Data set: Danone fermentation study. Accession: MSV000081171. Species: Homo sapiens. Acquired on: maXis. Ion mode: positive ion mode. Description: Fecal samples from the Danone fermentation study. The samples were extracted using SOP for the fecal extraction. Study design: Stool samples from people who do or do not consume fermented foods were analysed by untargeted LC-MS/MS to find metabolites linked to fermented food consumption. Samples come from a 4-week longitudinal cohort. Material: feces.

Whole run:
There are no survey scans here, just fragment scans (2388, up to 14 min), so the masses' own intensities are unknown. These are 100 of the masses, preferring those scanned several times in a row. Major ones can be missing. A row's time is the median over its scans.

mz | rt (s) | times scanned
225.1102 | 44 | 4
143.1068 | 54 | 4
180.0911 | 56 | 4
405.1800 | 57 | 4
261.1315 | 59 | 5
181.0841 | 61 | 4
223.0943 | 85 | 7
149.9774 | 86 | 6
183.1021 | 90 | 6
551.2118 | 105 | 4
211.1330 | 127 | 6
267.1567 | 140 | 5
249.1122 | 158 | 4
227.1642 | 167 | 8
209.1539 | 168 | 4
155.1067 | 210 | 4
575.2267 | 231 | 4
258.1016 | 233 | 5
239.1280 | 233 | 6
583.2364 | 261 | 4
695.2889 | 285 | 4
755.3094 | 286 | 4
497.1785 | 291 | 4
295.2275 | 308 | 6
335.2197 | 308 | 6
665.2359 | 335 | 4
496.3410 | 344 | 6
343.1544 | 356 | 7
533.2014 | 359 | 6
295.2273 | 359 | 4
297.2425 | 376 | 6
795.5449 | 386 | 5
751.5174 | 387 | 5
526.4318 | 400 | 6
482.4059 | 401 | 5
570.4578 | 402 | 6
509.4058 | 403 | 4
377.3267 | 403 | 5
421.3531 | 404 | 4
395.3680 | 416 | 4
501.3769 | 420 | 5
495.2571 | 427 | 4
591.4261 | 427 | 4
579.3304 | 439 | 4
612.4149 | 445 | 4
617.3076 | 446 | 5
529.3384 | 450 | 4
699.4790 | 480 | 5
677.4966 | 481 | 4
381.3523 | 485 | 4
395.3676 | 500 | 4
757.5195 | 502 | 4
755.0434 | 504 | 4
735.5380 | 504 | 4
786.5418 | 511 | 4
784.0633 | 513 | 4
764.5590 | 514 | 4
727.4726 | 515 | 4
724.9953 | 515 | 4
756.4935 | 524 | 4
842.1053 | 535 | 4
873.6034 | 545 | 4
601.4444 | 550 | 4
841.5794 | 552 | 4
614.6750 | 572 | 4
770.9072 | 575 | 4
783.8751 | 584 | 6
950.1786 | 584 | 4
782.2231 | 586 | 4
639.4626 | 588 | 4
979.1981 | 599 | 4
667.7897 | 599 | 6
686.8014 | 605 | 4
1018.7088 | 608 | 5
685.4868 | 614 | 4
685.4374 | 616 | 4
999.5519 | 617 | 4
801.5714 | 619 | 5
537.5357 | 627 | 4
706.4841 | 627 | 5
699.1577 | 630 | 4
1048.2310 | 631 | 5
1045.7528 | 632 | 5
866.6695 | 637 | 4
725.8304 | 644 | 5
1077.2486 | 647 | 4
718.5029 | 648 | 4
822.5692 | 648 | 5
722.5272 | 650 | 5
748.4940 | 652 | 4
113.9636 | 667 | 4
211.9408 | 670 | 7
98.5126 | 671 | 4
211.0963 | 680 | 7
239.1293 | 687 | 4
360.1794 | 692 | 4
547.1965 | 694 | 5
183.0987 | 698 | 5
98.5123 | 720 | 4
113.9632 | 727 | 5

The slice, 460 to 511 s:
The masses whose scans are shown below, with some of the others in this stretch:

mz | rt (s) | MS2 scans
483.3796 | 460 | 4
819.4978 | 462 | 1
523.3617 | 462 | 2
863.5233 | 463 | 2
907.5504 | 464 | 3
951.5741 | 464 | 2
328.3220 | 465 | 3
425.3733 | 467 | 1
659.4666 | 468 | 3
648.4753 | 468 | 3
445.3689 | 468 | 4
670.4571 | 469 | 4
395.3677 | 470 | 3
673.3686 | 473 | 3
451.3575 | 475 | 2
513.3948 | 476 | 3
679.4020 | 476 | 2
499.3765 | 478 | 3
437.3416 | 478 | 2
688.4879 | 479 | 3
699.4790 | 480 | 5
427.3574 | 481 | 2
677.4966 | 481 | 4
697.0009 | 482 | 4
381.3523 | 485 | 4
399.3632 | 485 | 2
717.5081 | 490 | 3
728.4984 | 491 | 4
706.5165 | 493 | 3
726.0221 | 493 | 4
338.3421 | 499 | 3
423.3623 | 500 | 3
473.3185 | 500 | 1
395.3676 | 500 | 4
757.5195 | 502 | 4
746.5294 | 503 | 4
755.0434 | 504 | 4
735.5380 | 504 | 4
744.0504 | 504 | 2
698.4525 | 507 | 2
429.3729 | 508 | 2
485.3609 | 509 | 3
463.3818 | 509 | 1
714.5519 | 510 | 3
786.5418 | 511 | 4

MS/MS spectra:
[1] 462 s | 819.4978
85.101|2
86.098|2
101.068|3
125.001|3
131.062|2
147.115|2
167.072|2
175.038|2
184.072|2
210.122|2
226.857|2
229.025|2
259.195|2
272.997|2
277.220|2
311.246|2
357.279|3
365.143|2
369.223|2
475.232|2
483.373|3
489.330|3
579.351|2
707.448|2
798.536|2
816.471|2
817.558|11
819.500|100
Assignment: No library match. Formula: undetermined. Small ions: 85.101 C6H13+.

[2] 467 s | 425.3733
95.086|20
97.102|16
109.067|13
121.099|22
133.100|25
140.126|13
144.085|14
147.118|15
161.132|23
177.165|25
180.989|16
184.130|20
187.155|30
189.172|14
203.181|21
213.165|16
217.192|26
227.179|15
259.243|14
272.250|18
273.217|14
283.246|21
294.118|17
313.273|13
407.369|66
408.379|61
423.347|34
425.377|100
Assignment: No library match. Formula: undetermined. Small ions: 161.132 C12H17+, 97.102 C7H13+, 95.086 C7H11+.

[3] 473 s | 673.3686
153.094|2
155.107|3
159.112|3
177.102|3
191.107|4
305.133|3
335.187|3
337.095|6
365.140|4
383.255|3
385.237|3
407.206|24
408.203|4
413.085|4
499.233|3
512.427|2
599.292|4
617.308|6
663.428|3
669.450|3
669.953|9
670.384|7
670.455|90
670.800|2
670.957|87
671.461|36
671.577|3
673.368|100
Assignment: Best ion formula, uncertain: C39H54NaO8+. Another ion of the same compound would help confirm this. Some main peaks are unassigned, so the spectrum may be mixed.

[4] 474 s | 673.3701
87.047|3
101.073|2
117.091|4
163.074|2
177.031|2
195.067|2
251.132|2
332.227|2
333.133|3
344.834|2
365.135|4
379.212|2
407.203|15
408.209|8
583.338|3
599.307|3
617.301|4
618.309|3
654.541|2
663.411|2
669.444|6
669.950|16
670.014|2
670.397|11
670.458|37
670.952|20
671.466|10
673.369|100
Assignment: Best ion formula, uncertain: C39H54NaO8+. Another ion of the same compound would help confirm this.

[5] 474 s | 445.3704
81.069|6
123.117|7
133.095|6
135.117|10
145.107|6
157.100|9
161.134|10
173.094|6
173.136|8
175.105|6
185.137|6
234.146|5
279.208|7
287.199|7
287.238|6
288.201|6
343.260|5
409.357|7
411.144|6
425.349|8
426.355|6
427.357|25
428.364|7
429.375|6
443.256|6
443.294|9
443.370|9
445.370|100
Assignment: Best ion formula, uncertain: C29H49O3+. A better scan would help confirm this.

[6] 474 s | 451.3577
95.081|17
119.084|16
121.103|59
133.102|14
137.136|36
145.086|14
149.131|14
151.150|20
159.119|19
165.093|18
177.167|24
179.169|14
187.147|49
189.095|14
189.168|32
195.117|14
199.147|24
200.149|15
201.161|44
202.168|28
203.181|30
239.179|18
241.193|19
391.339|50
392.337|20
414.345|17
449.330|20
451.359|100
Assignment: Composition C31H47O2+; not identified further.

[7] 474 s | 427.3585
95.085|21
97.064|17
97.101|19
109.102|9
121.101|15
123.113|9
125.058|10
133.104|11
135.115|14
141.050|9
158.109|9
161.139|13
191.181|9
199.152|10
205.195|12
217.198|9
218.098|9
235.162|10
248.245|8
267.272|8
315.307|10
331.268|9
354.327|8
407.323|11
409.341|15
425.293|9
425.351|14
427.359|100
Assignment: Best ion formula, uncertain: C29H47O2+. A better scan would help confirm this.

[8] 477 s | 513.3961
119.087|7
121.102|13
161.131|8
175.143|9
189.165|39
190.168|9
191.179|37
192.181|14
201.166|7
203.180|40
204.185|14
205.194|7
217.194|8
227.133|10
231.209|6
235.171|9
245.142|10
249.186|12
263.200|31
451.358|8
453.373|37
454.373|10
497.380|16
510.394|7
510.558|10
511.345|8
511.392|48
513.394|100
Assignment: Composition C33H53O4+; not identified further. A better scan would help confirm this.

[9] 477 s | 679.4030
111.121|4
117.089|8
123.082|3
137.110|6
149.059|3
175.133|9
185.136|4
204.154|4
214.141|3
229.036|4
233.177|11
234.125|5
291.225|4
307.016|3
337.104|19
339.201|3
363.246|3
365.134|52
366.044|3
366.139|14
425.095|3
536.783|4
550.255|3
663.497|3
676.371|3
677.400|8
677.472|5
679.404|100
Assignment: Best ion formula, uncertain: C37H59O11+. A better scan would help confirm this.

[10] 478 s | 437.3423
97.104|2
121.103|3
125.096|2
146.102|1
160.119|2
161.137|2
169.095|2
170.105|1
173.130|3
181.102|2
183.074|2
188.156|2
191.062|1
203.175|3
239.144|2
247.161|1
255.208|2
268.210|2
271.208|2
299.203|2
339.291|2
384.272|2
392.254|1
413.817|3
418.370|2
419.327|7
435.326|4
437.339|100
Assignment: Best ion formula, uncertain: C30H45O2+.

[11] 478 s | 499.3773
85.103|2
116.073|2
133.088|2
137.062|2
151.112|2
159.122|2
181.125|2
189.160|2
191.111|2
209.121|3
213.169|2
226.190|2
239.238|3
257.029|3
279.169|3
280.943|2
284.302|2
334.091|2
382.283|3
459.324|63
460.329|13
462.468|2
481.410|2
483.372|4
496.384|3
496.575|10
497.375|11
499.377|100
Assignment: Best ion formula, uncertain: C30H52NaO4+. A better scan would help confirm this.

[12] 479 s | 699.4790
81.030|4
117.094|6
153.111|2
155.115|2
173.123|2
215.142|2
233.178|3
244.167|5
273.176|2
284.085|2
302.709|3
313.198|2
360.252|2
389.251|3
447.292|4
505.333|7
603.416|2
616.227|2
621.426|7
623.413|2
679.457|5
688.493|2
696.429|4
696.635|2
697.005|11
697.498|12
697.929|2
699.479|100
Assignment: Best ion formula, uncertain: C40H68NaO8+. Another ion of the same compound would help confirm this.

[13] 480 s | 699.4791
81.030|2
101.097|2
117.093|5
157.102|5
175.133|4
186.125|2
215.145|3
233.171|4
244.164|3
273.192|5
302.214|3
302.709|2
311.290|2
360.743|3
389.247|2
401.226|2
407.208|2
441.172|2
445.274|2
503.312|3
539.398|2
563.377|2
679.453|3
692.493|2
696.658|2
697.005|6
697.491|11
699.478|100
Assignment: Best ion formula, uncertain: C40H68NaO8+. Another ion of the same compound would help confirm this.

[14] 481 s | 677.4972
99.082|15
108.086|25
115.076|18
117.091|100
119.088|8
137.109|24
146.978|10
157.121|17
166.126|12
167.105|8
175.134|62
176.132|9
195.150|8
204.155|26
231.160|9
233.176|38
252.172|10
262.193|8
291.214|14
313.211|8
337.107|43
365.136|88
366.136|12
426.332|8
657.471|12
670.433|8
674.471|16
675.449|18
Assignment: Best ion formula, uncertain: C40H69O8+. A better scan would help confirm this.

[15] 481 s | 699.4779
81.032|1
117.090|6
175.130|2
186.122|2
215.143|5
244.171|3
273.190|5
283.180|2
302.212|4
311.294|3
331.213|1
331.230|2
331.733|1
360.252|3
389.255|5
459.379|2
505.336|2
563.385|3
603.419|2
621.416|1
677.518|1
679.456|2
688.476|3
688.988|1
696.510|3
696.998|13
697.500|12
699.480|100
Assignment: Best ion formula, uncertain: C40H68NaO8+. Another ion of the same compound would help confirm this.

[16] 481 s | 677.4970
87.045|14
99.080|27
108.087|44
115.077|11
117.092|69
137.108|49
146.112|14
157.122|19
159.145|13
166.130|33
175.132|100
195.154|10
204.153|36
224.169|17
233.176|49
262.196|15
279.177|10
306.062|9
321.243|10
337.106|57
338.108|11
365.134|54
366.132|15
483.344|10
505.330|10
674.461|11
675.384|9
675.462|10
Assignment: Best ion formula, uncertain: C40H69O8+. A better scan would help confirm this.

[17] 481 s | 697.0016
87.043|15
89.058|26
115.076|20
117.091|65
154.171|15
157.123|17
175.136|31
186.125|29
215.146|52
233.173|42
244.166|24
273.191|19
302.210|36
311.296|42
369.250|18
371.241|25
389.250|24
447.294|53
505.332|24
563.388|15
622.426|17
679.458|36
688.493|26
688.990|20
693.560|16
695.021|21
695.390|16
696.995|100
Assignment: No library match. Formula: undetermined. Small ions: 117.091 C6H13O2+, 115.076 C6H11O2+, 87.043 C4H7O2+.

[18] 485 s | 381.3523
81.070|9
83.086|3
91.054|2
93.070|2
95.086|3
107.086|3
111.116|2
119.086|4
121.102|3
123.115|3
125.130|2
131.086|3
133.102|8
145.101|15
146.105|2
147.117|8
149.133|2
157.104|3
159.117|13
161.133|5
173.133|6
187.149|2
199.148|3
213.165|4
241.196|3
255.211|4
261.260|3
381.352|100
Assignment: Assigned ions: 159.117 C12H15+, 145.101 C11H13+, 133.102 C10H13+, 81.070 C6H9+. Composition C28H45+; not identified further. (p = 0.97)

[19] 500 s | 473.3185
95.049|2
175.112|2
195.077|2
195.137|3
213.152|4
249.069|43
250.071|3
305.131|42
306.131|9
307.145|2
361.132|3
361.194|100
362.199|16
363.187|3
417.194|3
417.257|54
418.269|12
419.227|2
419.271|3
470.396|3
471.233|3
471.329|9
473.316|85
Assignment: Peaks explained: 417.257 C25H38O3P+, 361.194 C21H30O3P+, 305.131 C17H22O3P+. Ion C29H46O3P+, likely [M+H]+ of C29H45O3P; structure open. (p = 0.91). Class: Benzene and substituted derivatives.
Candidates for C29H45O3P [M+H]+, with the chance of each: CC(C)(C)c1ccc(OP(C)(=O)Oc2ccc(C(C)(C)C)cc2C(C)(C)C)c(C(C)(C)C)c1, p=0.25 | bis(2,4-ditert-butylphenyl) methyl phosphite, COP(Oc1ccc(C(C)(C)C)cc1C(C)(C)C)Oc1ccc(C(C)(C)C)cc1C(C)(C)C, p=0.14 | Cc1cc(C(C)(C)C)c(OP(O)Oc2ccc(C(C)(C)C)cc2C(C)(C)C)c(C(C)(C)C)c1, p=0.11 | something else, p=0.50

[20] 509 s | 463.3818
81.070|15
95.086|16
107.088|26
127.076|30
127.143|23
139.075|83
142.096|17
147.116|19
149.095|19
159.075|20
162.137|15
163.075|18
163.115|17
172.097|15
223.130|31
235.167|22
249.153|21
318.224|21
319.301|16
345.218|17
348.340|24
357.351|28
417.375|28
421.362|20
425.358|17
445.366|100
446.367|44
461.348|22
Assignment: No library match. Formula: undetermined. Precursor loses CH2O2 to 417.375. Small ions: 95.086 C7H11+, 81.070 C6H9+.

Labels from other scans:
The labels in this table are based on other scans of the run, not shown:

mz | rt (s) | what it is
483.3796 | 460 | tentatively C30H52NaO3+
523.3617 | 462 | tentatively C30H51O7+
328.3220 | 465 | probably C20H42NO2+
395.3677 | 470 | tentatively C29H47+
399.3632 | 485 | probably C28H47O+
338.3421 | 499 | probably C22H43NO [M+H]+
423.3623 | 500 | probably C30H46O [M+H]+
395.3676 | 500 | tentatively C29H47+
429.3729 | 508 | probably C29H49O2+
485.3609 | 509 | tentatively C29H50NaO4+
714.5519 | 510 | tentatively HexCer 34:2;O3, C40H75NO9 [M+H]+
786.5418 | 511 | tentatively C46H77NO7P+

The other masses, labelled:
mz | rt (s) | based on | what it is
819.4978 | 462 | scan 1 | not assigned
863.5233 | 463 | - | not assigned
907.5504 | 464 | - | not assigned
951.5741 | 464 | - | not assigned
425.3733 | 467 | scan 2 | not assigned
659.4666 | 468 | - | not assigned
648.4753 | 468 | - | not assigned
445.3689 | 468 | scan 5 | tentatively C29H49O3+
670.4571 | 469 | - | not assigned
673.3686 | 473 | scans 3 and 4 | tentatively C39H54NaO8+ (the spectrum may be mixed)
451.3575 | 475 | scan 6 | probably C31H47O2+
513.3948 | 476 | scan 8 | probably C33H53O4+
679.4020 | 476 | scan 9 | tentatively C37H59O11+
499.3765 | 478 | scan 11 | tentatively C30H52NaO4+
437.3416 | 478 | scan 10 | tentatively C30H45O2+
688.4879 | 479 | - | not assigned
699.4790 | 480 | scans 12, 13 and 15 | tentatively C40H68NaO8+
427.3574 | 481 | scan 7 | tentatively C29H47O2+
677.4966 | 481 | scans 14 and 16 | tentatively C40H69O8+
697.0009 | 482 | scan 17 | not assigned
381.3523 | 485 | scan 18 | C28H45+
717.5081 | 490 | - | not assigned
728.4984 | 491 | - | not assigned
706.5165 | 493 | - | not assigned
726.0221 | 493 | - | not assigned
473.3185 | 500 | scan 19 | probably C29H45O3P [M+H]+
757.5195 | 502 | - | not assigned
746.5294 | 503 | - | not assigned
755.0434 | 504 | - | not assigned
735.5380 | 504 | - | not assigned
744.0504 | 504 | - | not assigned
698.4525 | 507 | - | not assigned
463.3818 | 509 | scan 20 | not assigned